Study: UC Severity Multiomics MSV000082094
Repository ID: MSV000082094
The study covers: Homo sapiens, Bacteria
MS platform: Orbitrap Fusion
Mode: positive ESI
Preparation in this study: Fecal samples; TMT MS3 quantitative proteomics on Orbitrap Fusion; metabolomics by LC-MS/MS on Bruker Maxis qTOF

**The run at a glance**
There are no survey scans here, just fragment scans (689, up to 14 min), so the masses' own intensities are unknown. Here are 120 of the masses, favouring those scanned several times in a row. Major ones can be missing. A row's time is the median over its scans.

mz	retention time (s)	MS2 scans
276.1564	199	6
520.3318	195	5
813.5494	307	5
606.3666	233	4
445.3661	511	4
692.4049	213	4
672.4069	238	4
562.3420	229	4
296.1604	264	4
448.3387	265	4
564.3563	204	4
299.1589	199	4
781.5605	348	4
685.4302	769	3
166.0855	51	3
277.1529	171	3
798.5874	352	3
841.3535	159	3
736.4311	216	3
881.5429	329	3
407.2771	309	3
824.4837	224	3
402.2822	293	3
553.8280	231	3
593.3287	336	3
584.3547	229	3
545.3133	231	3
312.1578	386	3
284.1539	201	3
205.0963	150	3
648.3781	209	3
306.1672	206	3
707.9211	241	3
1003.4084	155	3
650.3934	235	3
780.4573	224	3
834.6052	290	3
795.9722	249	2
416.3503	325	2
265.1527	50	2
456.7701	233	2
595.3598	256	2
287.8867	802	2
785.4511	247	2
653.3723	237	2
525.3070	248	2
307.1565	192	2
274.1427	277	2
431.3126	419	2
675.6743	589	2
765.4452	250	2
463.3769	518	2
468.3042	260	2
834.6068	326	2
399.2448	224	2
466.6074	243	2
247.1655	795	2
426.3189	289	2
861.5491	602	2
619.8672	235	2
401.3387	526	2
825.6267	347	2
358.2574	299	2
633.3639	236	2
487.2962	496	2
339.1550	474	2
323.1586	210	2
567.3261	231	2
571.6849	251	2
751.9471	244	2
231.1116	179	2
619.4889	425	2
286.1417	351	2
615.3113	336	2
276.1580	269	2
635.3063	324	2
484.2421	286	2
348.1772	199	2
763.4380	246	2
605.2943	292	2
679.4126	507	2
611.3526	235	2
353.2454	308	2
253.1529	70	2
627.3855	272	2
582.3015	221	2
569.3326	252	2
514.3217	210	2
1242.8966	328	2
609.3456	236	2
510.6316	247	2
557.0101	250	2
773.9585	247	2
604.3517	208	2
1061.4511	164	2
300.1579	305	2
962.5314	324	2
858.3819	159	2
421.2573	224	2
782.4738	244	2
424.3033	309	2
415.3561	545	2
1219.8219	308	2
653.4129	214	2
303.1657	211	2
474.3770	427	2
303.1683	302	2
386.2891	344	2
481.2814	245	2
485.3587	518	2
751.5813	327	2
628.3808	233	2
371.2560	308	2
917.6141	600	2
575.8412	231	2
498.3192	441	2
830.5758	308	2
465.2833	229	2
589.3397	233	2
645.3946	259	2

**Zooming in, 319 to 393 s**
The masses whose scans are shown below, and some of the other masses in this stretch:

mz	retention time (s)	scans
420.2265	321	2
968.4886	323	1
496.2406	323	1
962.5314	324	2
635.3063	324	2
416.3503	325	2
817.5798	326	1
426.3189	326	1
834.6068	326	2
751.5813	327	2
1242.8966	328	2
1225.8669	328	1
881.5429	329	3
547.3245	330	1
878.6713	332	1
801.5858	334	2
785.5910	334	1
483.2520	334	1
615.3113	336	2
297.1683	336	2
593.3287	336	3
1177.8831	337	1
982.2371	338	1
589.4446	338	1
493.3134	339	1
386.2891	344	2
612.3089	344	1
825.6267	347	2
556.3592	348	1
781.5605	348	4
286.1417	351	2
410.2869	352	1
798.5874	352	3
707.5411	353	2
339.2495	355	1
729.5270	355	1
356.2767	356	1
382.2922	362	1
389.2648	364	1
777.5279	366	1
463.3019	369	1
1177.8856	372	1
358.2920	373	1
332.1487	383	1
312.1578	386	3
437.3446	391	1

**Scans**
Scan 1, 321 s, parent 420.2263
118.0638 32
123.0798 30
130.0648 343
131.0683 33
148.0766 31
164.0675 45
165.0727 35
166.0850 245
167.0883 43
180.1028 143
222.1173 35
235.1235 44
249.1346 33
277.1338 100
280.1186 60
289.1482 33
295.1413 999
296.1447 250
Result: Tentative composition C25H30N3O3+. Confidence 0.61.
Assigned peaks:
  295.1413: C18H19N2O2+ (C7H11NO lost)
  277.1338: C18H17N2O+ (C7H13NO2 lost)
  235.1235: C16H15N2+ (C9H15NO3 lost)
  180.1028: C10H14NO2+
  166.0850: C9H12NO2+
  130.0648: C9H8N+

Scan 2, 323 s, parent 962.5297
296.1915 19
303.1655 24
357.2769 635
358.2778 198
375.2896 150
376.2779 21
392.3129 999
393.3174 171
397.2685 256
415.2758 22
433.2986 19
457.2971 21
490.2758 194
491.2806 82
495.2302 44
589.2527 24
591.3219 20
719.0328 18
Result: Tentatively CC(CCC(=O)O)C1CCC2C3CCC4CC(OS(=O)(=O)O)CCC4(C)C3CC(O)C12C or a related isomer (C24H40O7S, [2M+NH4]+). This ion alone may not settle the call. Confidence 0.60.
Assigned peaks:
  392.3129: C24H42NO3+
  357.2769: C24H37O2+

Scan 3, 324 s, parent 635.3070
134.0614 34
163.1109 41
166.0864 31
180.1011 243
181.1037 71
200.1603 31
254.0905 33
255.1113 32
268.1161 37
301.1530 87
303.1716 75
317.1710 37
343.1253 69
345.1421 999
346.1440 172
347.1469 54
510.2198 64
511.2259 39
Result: Likely formula C34H42N4O8 ([M+H]+, ion C34H43N4O8+). Confidence 0.81. Class: Tetrapyrroles and derivatives.
Assigned peaks:
  510.2198: C27H32N3O7+ (C7H11NO lost)
  301.1530: C17H21N2O3+
  180.1011: C10H14NO2+
  163.1109: C11H15O+

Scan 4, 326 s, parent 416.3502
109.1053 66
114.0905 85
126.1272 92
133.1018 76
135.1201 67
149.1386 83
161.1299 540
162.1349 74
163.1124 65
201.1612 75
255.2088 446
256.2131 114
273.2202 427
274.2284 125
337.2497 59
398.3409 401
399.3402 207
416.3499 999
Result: [M+H]+ of C27H45NO2, probably Tomatidine, CC1CCC2(NC1)OC1CC3C4CCC5CC(O)CCC5(C)C4CCC3(C)C1C2C. Confidence 0.85. Class: Steroids and steroid derivatives.
Structure candidates for C27H45NO2 [M+H]+, most likely first:
  Tomatidine, CC1CCC2(NC1)OC1CC3C4CCC5CC(O)CCC5(C)C4CCC3(C)C1C2C, p=0.85
  something else, p=0.15
Assigned peaks:
  416.3499: C27H46NO2+ precursor
  398.3409: C27H44NO+ (H2O lost)
  273.2202: C19H29O+ (C8H17NO lost)
  255.2088: C19H27+ (C8H19NO2 lost)
  163.1124: C11H15O+
  133.1018: C10H13+
  126.1272: C8H16N+
  114.0905: C6H12NO+

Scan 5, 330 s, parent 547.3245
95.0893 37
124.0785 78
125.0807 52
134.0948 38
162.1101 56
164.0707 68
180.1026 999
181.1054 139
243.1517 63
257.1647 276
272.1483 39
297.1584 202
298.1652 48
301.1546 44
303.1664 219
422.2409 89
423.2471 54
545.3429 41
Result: Tentative composition C32H43N4O4+. Confidence 0.58.
Assigned peaks:
  422.2409: C25H32N3O3+ (C7H11NO lost)
  301.1546: C17H21N2O3+
  297.1584: C18H21N2O2+
  257.1647: C16H21N2O+
  180.1026: C10H14NO2+
  164.0707: C9H10NO2+
  125.0807: C5H9N4+

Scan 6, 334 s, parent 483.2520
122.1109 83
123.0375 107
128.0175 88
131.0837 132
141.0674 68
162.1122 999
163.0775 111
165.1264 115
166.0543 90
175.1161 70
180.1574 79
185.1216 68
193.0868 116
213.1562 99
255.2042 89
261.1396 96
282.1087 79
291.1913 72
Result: Unassigned.

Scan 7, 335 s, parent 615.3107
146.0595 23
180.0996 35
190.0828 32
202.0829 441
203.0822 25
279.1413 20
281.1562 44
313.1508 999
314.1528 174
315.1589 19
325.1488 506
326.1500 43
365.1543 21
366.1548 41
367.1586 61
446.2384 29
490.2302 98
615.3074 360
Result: [M+Na]+ of C33H44N4O6, probably Urobilinogen, CCC1=C(C)C(Cc2[nH]c(Cc3[nH]c(CC4NC(=O)C(C)=C4CC)c(C)c3CCC(=O)O)c(CCC(=O)O)c2C)NC1=O. Confidence 0.71. Class: Tetrapyrroles and derivatives.
Structure candidates for C33H44N4O6 [M+Na]+, most likely first:
  Urobilinogen, CCC1=C(C)C(Cc2[nH]c(Cc3[nH]c(CC4NC(=O)C(C)=C4CC)c(C)c3CCC(=O)O)c(CCC(=O)O)c2C)NC1=O, p=0.71
  CCC1=C(C)C(Cc2[nH]c(Cc3[nH]c(CC4NC(=O)C(CC)=C4C)c(C)c3CCC(=O)O)c(CCC(=O)O)c2C)NC1=O, p=0.08
  something else, p=0.21
Assigned peaks:
  615.3074: C33H44N4NaO6+ precursor
  366.1548: C22H21N3NaO+
  281.1562: C11H22N4NaO3+

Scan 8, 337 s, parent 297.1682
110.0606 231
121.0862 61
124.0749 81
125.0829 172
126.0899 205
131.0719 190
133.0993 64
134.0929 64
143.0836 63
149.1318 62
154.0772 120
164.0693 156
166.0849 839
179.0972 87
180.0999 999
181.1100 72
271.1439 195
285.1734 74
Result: Small ions: 149.1318 C11H17+, 110.0606 C6H8NO+.

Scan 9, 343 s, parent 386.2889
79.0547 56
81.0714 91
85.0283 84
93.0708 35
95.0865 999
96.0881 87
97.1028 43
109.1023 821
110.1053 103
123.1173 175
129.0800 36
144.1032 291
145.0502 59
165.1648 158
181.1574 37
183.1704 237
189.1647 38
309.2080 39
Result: Small ions: 123.1173 C9H15+, 95.0865 C7H11+, 85.0283 C4H5O2+, 79.0547 C6H7+.

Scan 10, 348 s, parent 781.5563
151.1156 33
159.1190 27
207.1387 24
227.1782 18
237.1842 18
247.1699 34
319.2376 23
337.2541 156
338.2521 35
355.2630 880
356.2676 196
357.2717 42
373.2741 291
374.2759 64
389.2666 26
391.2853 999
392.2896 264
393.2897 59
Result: The ion is C48H77O8+. Confidence 1.00. Class: Steroids and steroid derivatives.
Assigned peaks:
  391.2853: C24H39O4+
  373.2741: C24H37O3+
  355.2630: C24H35O2+
  337.2541: C24H33O+

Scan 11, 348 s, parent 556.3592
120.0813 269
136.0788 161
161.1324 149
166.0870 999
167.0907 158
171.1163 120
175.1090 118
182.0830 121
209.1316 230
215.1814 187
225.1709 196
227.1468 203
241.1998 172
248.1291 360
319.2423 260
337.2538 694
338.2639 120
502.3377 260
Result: [M+H]+ of C33H49NO6. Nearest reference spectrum Phe-CA, CC(CCC(=O)NC(Cc1ccccc1)C(=O)O)C1CCC2C3C(O)CC4CC(O)CCC4(C)C3CC(O)C12C; the fit is partial, so an isomer is as likely.
Assigned peaks:
  337.2538: C24H33O+
  319.2423: C24H31+
  248.1291: C14H18NO3+
  209.1316: C16H17+
  171.1163: C13H15+
  166.0870: C9H12NO2+
  161.1324: C12H17+
  120.0813: C8H10N+

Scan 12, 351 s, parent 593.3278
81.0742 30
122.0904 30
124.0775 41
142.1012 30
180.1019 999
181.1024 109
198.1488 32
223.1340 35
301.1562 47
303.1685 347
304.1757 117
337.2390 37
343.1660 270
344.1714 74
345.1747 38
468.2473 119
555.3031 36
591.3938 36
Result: This mass peaks at the same time as that of scan 7, and the two masses fit one molecule, C33H44N4O6, as [M+Na]+ there and [M+H]+ here. So this ion is probably C33H45N4O6+.
Structure candidates for C33H44N4O6 [M+H]+, most likely first:
  Urobilinogen, CCC1=C(C)C(Cc2[nH]c(Cc3[nH]c(CC4NC(=O)C(C)=C4CC)c(C)c3CCC(=O)O)c(CCC(=O)O)c2C)NC1=O, p=0.47
  CCC1=C(C)C(Cc2[nH]c(Cc3[nH]c(CC4NC(=O)C(CC)=C4C)c(C)c3CCC(=O)O)c(CCC(=O)O)c2C)NC1=O, p=0.14
  something else, p=0.39
Assigned peaks:
  468.2473: C26H34N3O5+ (C7H11NO lost)
  304.1757: C14H26NO6+
  303.1685: C17H23N2O3+
  180.1019: C10H14NO2+

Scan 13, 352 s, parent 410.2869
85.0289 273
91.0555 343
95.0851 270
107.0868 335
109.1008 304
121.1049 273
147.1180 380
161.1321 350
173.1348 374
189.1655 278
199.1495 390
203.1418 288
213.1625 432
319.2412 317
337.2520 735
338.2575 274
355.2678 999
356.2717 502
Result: Tentative composition C23H40NO5+.

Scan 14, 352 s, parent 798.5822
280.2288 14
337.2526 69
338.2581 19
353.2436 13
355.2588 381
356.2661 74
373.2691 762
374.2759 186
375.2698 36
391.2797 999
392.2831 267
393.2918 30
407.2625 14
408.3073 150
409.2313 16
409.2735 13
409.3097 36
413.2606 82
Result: The ion is C48H80NO8+. This ion alone may not settle the call.

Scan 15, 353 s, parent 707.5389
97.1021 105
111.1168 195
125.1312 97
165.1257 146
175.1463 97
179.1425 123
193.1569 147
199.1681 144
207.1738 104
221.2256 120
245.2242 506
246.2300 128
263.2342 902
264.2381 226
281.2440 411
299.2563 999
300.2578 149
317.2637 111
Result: Small ions: 125.1312 C9H17+, 111.1168 C8H15+, 97.1021 C7H13+.

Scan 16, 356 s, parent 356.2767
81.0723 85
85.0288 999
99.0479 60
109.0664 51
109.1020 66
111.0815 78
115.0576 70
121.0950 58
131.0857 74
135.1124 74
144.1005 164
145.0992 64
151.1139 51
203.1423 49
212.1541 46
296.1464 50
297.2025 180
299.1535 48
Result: Fragments are those of a acylcarnitine. Mass fits CAR 13:1, C20H37NO4, as [M+H]+.
Assigned peaks:
  297.2025: C17H29O4+ (C3H9N lost)
  144.1005: C7H14NO2+
  131.0857: C10H11+
  109.1020: C8H13+
  85.0288: C4H5O2+

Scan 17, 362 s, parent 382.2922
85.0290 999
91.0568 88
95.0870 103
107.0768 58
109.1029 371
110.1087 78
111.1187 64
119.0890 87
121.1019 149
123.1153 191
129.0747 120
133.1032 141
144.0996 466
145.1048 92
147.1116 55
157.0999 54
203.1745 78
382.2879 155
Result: The ion is C22H40NO4+. Confidence 0.95. Class: Fatty Acyls.
Assigned peaks:
  157.0999: C12H13+
  123.1153: C9H15+
  121.1019: C9H13+
  85.0290: C4H5O2+

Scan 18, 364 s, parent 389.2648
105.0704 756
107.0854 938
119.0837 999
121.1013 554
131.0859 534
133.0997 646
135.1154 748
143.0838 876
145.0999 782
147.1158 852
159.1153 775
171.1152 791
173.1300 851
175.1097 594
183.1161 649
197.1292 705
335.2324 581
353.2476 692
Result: Tentative composition C24H37O4+. Confidence 0.88. Class: Steroids and steroid derivatives.
Assigned peaks:
  353.2476: C24H33O2+ (2 H2O lost)
  183.1161: C14H15+
  175.1097: C12H15O+
  171.1152: C13H15+
  159.1153: C12H15+
  147.1158: C11H15+
  145.0999: C11H13+
  143.0838: C11H11+
  135.1154: C10H15+
  133.0997: C10H13+
  131.0859: C10H11+
  121.1013: C9H13+
  107.0854: C8H11+
  105.0704: C8H9+

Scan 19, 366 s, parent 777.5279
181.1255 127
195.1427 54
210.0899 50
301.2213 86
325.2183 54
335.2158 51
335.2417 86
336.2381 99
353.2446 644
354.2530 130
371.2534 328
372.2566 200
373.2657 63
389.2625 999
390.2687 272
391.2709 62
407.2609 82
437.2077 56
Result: The ion is C48H73O8+. A better scan would help confirm this. Much of the strong signal is not assigned to this ion.

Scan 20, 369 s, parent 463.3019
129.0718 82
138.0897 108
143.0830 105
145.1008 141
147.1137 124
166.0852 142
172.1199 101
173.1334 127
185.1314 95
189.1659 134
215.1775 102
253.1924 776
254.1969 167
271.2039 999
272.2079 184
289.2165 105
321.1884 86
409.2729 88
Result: Tentative composition C27H43O6+. Confidence 0.80. Class: Steroids and steroid derivatives.
Assigned peaks:
  409.2729: C27H37O3+ (3 H2O lost)
  289.2165: C19H29O2+ (C8H14O4 lost)
  271.2039: C19H27O+ (C8H16O5 lost)
  253.1924: C19H25+
  215.1775: C16H23+
  185.1314: C14H17+
  173.1334: C13H17+
  145.1008: C11H13+

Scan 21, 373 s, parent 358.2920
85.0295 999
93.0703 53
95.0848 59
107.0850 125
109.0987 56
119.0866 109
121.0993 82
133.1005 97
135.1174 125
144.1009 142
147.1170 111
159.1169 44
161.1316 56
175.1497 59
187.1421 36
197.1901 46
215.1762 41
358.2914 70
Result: The ion is C20H40NO4+. Confidence 0.96. Class: Fatty Acyls.
Assigned peaks:
  358.2914: C20H40NO4+ precursor
  197.1901: C13H25O+ (C7H15NO3 lost)
  161.1316: C12H17+
  159.1169: C12H15+
  147.1170: C11H15+
  144.1009: C7H14NO2+
  135.1174: C10H15+
  133.1005: C10H13+
  107.0850: C8H11+
  95.0848: C7H11+
  93.0703: C7H9+
  85.0295: C4H5O2+

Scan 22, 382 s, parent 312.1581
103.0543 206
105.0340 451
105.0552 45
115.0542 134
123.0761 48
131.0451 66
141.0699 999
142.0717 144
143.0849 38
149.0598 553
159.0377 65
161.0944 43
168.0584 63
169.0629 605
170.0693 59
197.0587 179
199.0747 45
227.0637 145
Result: The ion is C19H22NO3+. Confidence 1.00. Class: Benzodioxoles.
Assigned peaks:
  199.0747: C13H11O2+ (C6H11NO lost)
  197.0587: C13H9O2+ (C6H13NO lost)
  169.0629: C12H9O+ (C7H13NO2 lost)
  161.0944: C11H13O+ (C8H9NO2 lost)
  149.0598: C9H9O2+ (C10H13NO lost)
  141.0699: C11H9+ (C8H13NO3 lost)
  115.0542: C9H7+ (C10H15NO3 lost)
  105.0552: C4H9O3+
  105.0340: C7H5O+
  103.0543: C8H7+

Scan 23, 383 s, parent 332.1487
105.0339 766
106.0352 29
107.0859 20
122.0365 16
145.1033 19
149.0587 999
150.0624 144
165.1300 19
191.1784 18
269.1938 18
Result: [M+NH4]+ of C18H18O5: Diethylene glycol dibenzoate, O=C(OCCOCCOC(=O)c1ccccc1)c1ccccc1. Confidence 0.96. Class: Benzene and substituted derivatives.
Structure candidates for C18H18O5 [M+NH4]+, most likely first:
  Diethylene glycol dibenzoate, O=C(OCCOCCOC(=O)c1ccccc1)c1ccccc1, p=0.96
  something else, p=0.04
Assigned peaks:
  149.0587: C9H9O2+ (*CCOC(=O)c1ccccc1)
  105.0339: C7H5O+ benzoyl

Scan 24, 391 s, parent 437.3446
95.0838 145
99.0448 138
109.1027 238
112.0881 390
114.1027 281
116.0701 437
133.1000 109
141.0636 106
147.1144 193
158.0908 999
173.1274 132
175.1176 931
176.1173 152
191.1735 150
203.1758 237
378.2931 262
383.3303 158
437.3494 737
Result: Tentatively the lipid FA 18:2 amide of arginine (C24H44N4O3, [M+H]+). Confidence 0.66.
Assigned peaks:
  437.3494: C24H45N4O3+ precursor
  203.1758: C10H23N2O2+
  191.1735: C9H23N2O2+
  176.1173: C10H14N3+
  175.1176: C6H15N4O2+
  173.1274: C8H17N2O2+
  158.0908: C6H12N3O2+
  133.1000: C10H13+
  116.0701: C5H10NO2+
  114.1027: C5H12N3+
  99.0448: C5H7O2+

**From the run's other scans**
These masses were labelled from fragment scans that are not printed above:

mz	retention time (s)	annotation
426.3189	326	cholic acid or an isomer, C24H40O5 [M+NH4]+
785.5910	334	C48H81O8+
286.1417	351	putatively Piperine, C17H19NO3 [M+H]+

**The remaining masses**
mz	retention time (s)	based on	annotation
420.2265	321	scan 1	tentatively C25H30N3O3+
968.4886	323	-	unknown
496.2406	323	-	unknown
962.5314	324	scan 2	tentatively CC(CCC(=O)O)C1CCC2C3CCC4CC(OS(=O)(=O)O)CCC4(C)C3CC(O)C12C or an isomer, C24H40O7S [2M+NH4]+
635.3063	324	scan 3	probably C34H42N4O8 [M+H]+
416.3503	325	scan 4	likely Tomatidine, C27H45NO2 [M+H]+
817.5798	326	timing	probably [2M+H]+ of the molecule that gives 426.3189 (cholic acid or an isomer)
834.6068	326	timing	probably [2M+NH4]+ of the molecule that gives 426.3189 (cholic acid or an isomer)
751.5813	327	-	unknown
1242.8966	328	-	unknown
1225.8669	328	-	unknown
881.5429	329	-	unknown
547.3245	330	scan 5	tentatively C32H43N4O4+
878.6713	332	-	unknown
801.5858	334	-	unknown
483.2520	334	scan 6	unknown
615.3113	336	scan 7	likely Urobilinogen, C33H44N4O6 [M+Na]+
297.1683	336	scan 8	unknown
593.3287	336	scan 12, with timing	probably [M+H]+ of the molecule that gives 615.3113 (likely Urobilinogen)
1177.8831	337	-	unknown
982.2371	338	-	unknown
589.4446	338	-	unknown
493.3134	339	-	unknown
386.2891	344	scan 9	unknown
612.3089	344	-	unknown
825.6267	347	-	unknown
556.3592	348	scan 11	tentatively Phe-CA or an isomer, C33H49NO6 [M+H]+
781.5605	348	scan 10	C48H77O8+
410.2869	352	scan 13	tentatively C23H40NO5+
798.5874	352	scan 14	probably C48H80NO8+
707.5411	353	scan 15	unknown
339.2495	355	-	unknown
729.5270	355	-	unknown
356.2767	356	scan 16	CAR 13:1, C20H37NO4 [M+H]+
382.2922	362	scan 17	C22H40NO4+
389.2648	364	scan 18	tentatively C24H37O4+
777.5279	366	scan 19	probably C48H73O8+ (the spectrum may be mixed)
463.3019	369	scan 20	tentatively C27H43O6+
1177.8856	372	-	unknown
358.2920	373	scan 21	C20H40NO4+
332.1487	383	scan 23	Diethylene glycol dibenzoate, C18H18O5 [M+NH4]+, usually a lab contaminant
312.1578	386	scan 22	C19H22NO3+
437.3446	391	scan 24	tentatively FA 18:2 amide of arginine, C24H44N4O3 [M+H]+

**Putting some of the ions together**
- At 326 s, 3 masses probably come from one molecule, cholic acid or an isomer (C24H40O5): 426.3189 [M+NH4]+, 817.5798 [2M+H]+ and 834.6068 [2M+NH4]+.
- At 336 s, 2 masses probably come from one molecule, likely Urobilinogen (C33H44N4O6): 615.3113 [M+Na]+ and 593.3287 [M+H]+.